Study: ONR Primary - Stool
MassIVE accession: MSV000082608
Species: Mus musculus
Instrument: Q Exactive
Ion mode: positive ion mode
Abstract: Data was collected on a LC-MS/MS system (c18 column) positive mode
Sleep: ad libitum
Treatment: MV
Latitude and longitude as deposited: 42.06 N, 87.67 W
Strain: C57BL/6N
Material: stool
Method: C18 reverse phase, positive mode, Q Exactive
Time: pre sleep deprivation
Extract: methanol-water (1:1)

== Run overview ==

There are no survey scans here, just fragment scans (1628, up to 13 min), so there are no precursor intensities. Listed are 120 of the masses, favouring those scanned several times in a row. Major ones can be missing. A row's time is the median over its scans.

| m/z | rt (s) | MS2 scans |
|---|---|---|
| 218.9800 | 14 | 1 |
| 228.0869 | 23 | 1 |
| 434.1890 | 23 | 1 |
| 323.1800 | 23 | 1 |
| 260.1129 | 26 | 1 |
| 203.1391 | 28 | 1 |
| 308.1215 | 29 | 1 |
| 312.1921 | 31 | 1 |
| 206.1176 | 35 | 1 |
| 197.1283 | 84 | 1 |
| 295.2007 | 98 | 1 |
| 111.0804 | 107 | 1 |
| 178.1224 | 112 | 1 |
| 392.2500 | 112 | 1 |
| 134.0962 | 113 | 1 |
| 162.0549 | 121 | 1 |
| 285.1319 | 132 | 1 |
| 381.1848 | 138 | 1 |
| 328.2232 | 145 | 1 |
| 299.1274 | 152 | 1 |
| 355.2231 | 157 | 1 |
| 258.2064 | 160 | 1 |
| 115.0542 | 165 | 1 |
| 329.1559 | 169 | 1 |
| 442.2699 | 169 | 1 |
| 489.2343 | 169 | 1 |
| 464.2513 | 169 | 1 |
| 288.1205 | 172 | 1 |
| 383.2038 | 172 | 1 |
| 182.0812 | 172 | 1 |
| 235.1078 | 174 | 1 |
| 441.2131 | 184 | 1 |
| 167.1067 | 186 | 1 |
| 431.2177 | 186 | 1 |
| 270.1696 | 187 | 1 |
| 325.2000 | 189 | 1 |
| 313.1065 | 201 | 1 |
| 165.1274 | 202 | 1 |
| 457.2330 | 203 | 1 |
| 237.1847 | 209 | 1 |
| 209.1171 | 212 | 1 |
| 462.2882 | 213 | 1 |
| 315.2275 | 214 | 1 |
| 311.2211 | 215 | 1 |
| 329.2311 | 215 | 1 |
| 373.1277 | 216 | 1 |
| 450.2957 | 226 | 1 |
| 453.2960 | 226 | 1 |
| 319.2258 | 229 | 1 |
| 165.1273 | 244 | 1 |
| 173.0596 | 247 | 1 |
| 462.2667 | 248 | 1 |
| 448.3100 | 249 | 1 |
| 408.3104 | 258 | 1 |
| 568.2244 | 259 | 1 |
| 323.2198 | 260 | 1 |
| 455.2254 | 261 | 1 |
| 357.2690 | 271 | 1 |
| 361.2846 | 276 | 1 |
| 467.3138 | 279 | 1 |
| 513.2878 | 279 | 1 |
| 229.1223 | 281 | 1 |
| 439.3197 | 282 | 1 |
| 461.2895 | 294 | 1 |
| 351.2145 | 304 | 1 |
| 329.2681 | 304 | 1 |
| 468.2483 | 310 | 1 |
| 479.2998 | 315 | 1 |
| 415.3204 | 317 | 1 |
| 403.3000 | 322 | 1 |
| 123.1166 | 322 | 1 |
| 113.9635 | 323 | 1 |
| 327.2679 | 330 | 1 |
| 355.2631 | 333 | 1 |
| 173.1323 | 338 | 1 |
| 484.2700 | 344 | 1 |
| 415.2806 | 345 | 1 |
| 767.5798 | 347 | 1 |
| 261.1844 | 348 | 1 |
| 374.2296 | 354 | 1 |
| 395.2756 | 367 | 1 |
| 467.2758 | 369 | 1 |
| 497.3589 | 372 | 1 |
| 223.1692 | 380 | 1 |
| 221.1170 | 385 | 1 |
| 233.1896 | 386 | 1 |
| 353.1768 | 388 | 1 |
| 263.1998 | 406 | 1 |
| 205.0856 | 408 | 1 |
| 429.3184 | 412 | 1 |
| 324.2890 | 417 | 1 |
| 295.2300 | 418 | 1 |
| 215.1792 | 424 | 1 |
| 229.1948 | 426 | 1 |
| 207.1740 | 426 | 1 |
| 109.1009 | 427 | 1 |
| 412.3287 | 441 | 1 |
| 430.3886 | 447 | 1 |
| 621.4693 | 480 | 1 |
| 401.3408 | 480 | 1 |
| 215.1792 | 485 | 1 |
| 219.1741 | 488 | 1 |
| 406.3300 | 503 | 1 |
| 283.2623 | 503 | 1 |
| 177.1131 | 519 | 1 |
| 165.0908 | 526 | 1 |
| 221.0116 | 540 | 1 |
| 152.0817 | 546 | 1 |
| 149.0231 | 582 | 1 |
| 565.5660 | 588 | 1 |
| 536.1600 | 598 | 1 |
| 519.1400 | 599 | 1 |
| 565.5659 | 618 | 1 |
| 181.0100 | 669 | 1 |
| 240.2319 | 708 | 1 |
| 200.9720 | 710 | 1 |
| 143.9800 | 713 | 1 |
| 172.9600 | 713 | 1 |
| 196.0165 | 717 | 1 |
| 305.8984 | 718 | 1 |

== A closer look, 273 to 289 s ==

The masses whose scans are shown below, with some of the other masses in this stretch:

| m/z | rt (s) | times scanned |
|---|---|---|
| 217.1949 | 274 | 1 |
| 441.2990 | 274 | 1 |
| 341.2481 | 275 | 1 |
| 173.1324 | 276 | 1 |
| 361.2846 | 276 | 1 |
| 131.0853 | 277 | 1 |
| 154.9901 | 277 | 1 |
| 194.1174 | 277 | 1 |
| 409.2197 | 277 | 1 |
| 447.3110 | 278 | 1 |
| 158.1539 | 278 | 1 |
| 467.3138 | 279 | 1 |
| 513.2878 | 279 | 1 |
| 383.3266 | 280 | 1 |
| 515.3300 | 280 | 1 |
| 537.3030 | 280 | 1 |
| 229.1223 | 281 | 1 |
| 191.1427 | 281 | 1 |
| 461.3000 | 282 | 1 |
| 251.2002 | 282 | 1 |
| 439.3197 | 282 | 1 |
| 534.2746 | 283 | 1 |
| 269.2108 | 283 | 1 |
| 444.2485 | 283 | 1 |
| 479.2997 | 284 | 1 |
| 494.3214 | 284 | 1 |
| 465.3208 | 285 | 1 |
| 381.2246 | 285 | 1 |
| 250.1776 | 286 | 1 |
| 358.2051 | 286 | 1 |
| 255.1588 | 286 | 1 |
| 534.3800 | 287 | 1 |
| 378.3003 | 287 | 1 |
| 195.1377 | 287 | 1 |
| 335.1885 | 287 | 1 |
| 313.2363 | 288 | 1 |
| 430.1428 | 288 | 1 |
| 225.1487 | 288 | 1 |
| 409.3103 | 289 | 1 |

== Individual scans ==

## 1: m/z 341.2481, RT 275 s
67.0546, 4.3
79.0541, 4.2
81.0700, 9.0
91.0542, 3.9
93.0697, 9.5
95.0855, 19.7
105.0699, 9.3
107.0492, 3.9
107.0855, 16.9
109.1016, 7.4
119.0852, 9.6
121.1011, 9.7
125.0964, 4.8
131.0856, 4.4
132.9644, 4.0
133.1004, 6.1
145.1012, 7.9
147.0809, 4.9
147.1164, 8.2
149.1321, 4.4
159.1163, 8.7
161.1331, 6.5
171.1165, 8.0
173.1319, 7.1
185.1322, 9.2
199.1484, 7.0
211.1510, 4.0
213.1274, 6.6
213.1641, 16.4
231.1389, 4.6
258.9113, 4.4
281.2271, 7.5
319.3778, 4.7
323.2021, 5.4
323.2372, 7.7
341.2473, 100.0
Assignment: Ion formula C23H33O2+; adduct and structure open.
Assigned peaks: 67.0546: C5H7+; 79.0541: C6H7+; 81.0700: C6H9+; 91.0542: C7H7+; 93.0697: C7H9+; 95.0855: C7H11+; 105.0699: C8H9+; 107.0492: C7H7O+; 107.0855: C8H11+; 109.1016: C8H13+; 119.0852: C9H11+; 121.1011: C9H13+; 125.0964: C8H13O+; 131.0856: C10H11+; 133.1004: C10H13+; 145.1012: C11H13+; 147.0809: C10H11O+; 147.1164: C11H15+; 149.1321: C11H17+; 159.1163: C12H15+; 161.1331: C12H17+; 171.1165: C13H15+; 173.1319: C13H17+; 185.1322: C14H17+; 199.1484: C15H19+; 213.1274: C15H17O+; 213.1641: C16H21+; 281.2271: C21H29+; 323.2372: C23H31O+; 341.2473: precursor

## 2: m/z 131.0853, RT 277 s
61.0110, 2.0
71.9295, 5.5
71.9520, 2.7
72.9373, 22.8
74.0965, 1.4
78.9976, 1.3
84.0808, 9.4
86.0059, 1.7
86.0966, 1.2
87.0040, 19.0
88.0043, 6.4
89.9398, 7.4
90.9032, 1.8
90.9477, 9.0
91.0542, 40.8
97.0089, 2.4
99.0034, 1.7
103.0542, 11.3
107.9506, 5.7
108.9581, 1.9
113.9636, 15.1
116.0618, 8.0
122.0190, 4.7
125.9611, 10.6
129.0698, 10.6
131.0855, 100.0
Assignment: Losses from the precursor: C2H4 to 103.0542. By mass alone: 129.0698 C10H9+, 103.0542 C8H7+, 91.0542 C7H7+.

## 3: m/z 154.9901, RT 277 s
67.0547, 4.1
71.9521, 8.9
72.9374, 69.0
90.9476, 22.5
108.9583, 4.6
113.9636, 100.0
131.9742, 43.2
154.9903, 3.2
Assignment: Reads as inorganic or metal-containing ion.

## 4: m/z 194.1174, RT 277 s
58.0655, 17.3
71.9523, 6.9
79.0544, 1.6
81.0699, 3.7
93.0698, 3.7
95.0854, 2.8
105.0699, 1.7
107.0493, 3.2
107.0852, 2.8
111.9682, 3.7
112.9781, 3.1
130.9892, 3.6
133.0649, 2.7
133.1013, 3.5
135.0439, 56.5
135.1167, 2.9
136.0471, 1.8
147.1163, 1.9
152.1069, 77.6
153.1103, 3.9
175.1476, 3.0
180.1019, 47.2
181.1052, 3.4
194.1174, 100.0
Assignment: Tentative composition C11H16NO2+.
Assigned peaks: 58.0655: C3H8N+; 81.0699: C6H9+; 93.0698: C7H9+; 107.0493: C7H7O+; 133.1013: C10H13+; 135.0439: C8H7O2+; 152.1069: C9H14NO+; 180.1019: C10H14NO2+; 194.1174: precursor

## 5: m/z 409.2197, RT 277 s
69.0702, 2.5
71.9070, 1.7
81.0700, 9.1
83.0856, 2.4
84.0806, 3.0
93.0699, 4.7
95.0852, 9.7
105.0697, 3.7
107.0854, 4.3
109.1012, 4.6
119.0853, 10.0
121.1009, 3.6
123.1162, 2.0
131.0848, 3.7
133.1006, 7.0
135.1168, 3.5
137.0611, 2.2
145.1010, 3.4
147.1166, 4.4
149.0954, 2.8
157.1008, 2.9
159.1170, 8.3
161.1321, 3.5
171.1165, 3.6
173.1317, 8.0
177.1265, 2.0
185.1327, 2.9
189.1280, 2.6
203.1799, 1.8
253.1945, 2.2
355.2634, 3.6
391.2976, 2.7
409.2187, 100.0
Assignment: By mass alone: 173.1317 C13H17+, 171.1165 C13H15+, 161.1321 C12H17+, 159.1170 C12H15+, 157.1008 C12H13+, 147.1166 C11H15+, 145.1010 C11H13+, 135.1168 C10H15+, 133.1006 C10H13+, 131.0848 C10H11+, 123.1162 C9H15+, 121.1009 C9H13+, 119.0853 C9H11+, 109.1012 C8H13+, 107.0854 C8H11+, 105.0697 C8H9+, 95.0852 C7H11+, 93.0699 C7H9+, 84.0806 C5H10N+, 83.0856 C6H11+, 81.0700 C6H9+, 69.0702 C5H9+.

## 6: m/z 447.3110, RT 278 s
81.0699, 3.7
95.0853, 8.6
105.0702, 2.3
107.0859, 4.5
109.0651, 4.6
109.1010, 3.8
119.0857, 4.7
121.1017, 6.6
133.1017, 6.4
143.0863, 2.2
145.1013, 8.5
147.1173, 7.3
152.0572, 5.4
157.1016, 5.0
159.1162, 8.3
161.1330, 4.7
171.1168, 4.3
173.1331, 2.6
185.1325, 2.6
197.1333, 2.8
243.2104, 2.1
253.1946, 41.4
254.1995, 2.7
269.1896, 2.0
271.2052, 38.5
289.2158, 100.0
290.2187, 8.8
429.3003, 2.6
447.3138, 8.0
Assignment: Ion C27H43O5+, likely [M+H]+ of C27H42O5; structure open.
Assigned peaks: 95.0853: C7H11+; 107.0859: C8H11+; 109.0651: C7H9O+; 119.0857: C9H11+; 121.1017: C9H13+; 133.1017: C10H13+; 145.1013: C11H13+; 147.1173: C11H15+; 157.1016: C12H13+; 159.1162: C12H15+; 161.1330: C12H17+; 171.1168: C13H15+; 253.1946: C19H25+; 271.2052: C19H27O+; 289.2158: C19H29O2+; 447.3138: precursor

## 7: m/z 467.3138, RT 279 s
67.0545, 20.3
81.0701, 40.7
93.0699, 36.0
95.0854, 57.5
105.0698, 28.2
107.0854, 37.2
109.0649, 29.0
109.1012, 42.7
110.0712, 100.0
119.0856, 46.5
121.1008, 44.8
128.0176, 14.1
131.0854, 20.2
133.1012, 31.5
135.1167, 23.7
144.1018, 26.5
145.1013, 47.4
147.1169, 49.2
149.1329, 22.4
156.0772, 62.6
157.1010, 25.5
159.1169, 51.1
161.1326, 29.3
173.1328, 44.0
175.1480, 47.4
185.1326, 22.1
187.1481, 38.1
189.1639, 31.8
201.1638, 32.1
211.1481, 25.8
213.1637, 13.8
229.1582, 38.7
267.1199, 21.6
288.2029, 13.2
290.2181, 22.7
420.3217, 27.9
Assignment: Ion formula C30H43O4+; adduct and structure open. A better scan would help confirm this.
Assigned peaks: 67.0545: C5H7+; 81.0701: C6H9+; 93.0699: C7H9+; 95.0854: C7H11+; 105.0698: C8H9+; 107.0854: C8H11+; 109.0649: C7H9O+; 109.1012: C8H13+; 119.0856: C9H11+; 121.1008: C9H13+; 131.0854: C10H11+; 133.1012: C10H13+; 135.1167: C10H15+; 145.1013: C11H13+; 147.1169: C11H15+; 149.1329: C11H17+; 157.1010: C12H13+; 159.1169: C12H15+; 161.1326: C12H17+; 173.1328: C13H17+; 175.1480: C13H19+; 185.1326: C14H17+; 187.1481: C14H19+; 189.1639: C14H21+; 201.1638: C15H21+; 211.1481: C16H19+; 213.1637: C16H21+; 229.1582: C16H21O+

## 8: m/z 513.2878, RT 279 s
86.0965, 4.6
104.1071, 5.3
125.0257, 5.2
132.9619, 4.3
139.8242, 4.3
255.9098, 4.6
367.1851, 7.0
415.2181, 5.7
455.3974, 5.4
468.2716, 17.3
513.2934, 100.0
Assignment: By mass alone: 104.1071 C5H14NO+, 86.0965 C5H12N+.

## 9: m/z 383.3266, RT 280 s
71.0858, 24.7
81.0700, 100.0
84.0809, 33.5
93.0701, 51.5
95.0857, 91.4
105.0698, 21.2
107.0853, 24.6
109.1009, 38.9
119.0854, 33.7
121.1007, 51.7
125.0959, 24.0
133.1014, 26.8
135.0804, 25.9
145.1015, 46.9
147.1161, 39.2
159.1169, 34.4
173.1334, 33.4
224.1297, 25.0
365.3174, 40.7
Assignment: Ion C22H43N2O3+, likely [M+H]+ of C22H42N2O3; structure open. A better scan would help confirm this.
Assigned peaks: 71.0858: C5H11+; 81.0700: C6H9+; 84.0809: C5H10N+; 93.0701: C7H9+; 95.0857: C7H11+; 105.0698: C8H9+; 107.0853: C8H11+; 109.1009: C8H13+; 119.0854: C9H11+; 121.1007: C9H13+; 125.0959: C8H13O+; 133.1014: C10H13+; 135.0804: C9H11O+; 145.1015: C11H13+; 147.1161: C11H15+; 159.1169: C12H15+; 365.3174: C22H41N2O2+

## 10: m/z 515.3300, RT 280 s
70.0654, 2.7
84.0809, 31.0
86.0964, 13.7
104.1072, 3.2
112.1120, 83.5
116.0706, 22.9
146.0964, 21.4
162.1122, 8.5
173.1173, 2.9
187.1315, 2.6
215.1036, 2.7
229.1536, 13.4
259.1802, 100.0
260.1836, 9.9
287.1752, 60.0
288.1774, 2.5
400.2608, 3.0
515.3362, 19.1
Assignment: By mass alone: 162.1122 C7H16NO3+, 146.0964 C10H12N+, 116.0706 C5H10NO2+, 112.1120 C7H14N+, 86.0964 C5H12N+, 84.0809 C5H10N+. Ranked ion formulas (unconfirmed): C30H47N2O3S+ 0.20.

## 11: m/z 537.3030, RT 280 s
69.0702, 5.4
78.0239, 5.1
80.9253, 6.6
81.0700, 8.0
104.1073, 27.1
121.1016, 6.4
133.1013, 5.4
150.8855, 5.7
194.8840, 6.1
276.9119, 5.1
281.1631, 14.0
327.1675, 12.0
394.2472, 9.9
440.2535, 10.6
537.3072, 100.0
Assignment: Ion C28H42N4NaO5+, likely [M+Na]+ of C28H42N4O5; structure open. Another ion of the same compound would help confirm this.
Assigned peaks: 69.0702: C5H9+; 81.0700: C6H9+; 104.1073: C5H14NO+; 121.1016: C9H13+; 133.1013: C10H13+; 281.1631: C16H22N2NaO+; 537.3072: precursor

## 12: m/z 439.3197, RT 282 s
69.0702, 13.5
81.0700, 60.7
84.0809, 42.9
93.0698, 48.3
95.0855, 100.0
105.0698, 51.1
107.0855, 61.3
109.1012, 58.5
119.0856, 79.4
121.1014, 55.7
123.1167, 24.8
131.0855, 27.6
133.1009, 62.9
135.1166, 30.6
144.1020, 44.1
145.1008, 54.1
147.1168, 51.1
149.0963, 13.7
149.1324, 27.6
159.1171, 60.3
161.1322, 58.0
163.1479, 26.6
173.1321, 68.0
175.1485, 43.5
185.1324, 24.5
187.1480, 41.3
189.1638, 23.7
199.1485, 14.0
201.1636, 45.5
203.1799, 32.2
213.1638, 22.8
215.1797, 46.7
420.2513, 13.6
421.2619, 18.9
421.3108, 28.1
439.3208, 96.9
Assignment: Losses from the precursor: H2O to 421.3108. By mass alone: 173.1321 C13H17+, 163.1479 C12H19+, 161.1322 C12H17+, 159.1171 C12H15+, 149.1324 C11H17+, 149.0963 C10H13O+, 147.1168 C11H15+, 145.1008 C11H13+, 144.1020 C7H14NO2+, 135.1166 C10H15+, 133.1009 C10H13+, 131.0855 C10H11+, 123.1167 C9H15+, 121.1014 C9H13+, 119.0856 C9H11+, 109.1012 C8H13+, 107.0855 C8H11+, 105.0698 C8H9+, 95.0855 C7H11+, 93.0698 C7H9+, 84.0809 C5H10N+, 81.0700 C6H9+, 69.0702 C5H9+.

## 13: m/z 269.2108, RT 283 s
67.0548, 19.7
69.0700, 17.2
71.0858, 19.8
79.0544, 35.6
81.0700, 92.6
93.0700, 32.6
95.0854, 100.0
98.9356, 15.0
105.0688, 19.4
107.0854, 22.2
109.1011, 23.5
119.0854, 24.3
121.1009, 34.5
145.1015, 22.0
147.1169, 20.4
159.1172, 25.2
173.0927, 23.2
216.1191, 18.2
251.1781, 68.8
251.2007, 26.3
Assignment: Ion formula C16H29O3+; adduct and structure open.
Assigned peaks: 67.0548: C5H7+; 69.0700: C5H9+; 71.0858: C5H11+; 79.0544: C6H7+; 81.0700: C6H9+; 93.0700: C7H9+; 95.0854: C7H11+; 107.0854: C8H11+; 109.1011: C8H13+; 119.0854: C9H11+; 121.1009: C9H13+; 145.1015: C11H13+; 147.1169: C11H15+; 251.2007: C16H27O2+

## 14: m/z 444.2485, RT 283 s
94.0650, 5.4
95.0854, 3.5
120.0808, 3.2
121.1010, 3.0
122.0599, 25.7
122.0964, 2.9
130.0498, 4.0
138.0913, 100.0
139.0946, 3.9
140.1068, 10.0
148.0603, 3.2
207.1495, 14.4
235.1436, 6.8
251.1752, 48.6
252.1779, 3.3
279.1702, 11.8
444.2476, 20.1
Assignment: Ranked ion formulas (unconfirmed): C24H34N3O5+ 0.75. Top candidate: [M+H]+ of C24H33N3O5. Under C24H34N3O5+: peaks explained: 279.1702 C15H23N2O3+, 251.1752 C14H23N2O2+, 235.1436 C13H19N2O2+, 207.1495 C12H19N2O+, 140.1068 C8H14NO+, 138.0913 C8H12NO+, 122.0599 C7H8NO+, 94.0650 C6H8N+.

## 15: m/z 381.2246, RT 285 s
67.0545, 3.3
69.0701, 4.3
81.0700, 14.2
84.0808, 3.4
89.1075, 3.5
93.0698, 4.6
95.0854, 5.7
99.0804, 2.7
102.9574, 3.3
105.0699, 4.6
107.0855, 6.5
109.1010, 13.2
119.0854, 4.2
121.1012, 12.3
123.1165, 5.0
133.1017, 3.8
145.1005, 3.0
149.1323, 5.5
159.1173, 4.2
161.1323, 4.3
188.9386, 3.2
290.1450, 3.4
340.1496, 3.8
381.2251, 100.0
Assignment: By mass alone: 161.1323 C12H17+, 159.1173 C12H15+, 149.1323 C11H17+, 145.1005 C11H13+, 133.1017 C10H13+, 123.1165 C9H15+, 121.1012 C9H13+, 119.0854 C9H11+, 109.1010 C8H13+, 107.0855 C8H11+, 105.0699 C8H9+, 99.0804 C6H11O+, 95.0854 C7H11+, 93.0698 C7H9+, 89.1075 C4H13N2+, 84.0808 C5H10N+, 81.0700 C6H9+, 69.0701 C5H9+, 67.0545 C5H7+.

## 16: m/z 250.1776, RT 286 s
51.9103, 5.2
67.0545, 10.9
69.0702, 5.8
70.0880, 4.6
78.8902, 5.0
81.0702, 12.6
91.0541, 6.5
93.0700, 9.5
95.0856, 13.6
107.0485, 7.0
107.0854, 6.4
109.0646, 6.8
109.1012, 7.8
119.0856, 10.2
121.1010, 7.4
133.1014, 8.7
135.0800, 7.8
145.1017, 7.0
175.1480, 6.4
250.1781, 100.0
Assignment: Ion C13H25NNaO2+, likely [M+Na]+ of C13H25NO2; structure open. Another ion of the same compound would help confirm this.
Assigned peaks: 67.0545: C5H7+; 69.0702: C5H9+; 81.0702: C6H9+; 91.0541: C7H7+; 93.0700: C7H9+; 95.0856: C7H11+; 107.0485: C7H7O+; 107.0854: C8H11+; 109.0646: C7H9O+; 109.1012: C8H13+; 119.0856: C9H11+; 121.1010: C9H13+; 133.1014: C10H13+; 135.0800: C9H11O+; 145.1017: C11H13+; 175.1480: C13H19+; 250.1781: precursor

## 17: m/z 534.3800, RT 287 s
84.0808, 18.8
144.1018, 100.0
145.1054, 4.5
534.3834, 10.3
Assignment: Tentative composition C31H52NO6+. A better scan would help confirm this.
Assigned peaks: 84.0808: C5H10N+; 144.1018: C7H14NO2+; 534.3834: precursor

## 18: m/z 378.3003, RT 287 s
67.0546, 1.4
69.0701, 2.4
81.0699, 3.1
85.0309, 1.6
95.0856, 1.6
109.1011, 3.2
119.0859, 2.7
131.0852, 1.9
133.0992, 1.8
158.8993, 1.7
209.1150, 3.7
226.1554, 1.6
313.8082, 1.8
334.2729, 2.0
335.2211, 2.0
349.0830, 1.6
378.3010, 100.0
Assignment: Tentative composition C23H40NO3+.
Assigned peaks: 67.0546: C5H7+; 69.0701: C5H9+; 81.0699: C6H9+; 95.0856: C7H11+; 109.1011: C8H13+; 119.0859: C9H11+; 131.0852: C10H11+; 334.2729: C21H36NO2+; 378.3010: precursor

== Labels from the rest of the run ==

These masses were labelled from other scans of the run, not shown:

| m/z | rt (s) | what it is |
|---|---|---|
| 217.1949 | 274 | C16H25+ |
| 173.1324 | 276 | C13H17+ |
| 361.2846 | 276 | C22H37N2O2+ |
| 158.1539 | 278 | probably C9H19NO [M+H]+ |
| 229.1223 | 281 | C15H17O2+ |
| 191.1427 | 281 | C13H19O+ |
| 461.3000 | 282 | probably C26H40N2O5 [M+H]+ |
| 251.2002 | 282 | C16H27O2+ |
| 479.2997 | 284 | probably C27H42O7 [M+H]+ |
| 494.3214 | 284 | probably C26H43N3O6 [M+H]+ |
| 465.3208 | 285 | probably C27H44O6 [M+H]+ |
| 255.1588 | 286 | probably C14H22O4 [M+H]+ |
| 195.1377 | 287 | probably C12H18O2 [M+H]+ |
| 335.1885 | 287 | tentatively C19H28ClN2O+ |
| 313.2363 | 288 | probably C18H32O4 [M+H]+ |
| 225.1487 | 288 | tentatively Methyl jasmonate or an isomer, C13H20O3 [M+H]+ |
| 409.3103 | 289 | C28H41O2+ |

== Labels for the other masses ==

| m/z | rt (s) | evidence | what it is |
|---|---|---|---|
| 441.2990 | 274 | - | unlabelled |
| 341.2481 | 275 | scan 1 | C23H33O2+ |
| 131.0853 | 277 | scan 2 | unlabelled |
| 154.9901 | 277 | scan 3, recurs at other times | probably an inorganic or metal-containing ion (perhaps background, or a peak's tail) |
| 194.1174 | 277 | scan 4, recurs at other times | tentatively C11H16NO2+ (perhaps background, or a peak's tail) |
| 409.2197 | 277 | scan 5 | unlabelled |
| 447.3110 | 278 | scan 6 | probably C27H42O5 [M+H]+ |
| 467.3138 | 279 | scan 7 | probably C30H43O4+ |
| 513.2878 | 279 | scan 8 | unlabelled |
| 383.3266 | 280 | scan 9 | probably C22H42N2O3 [M+H]+ |
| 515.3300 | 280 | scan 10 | unlabelled |
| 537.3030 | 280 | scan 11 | probably C28H42N4O5 [M+Na]+ |
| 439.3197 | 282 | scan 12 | unlabelled |
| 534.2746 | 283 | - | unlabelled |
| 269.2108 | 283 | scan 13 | C16H29O3+ |
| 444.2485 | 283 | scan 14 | unlabelled |
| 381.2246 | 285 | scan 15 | unlabelled |
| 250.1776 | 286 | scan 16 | probably C13H25NO2 [M+Na]+ |
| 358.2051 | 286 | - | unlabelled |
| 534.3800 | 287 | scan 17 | tentatively C31H52NO6+ |
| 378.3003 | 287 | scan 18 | tentatively C23H40NO3+ |
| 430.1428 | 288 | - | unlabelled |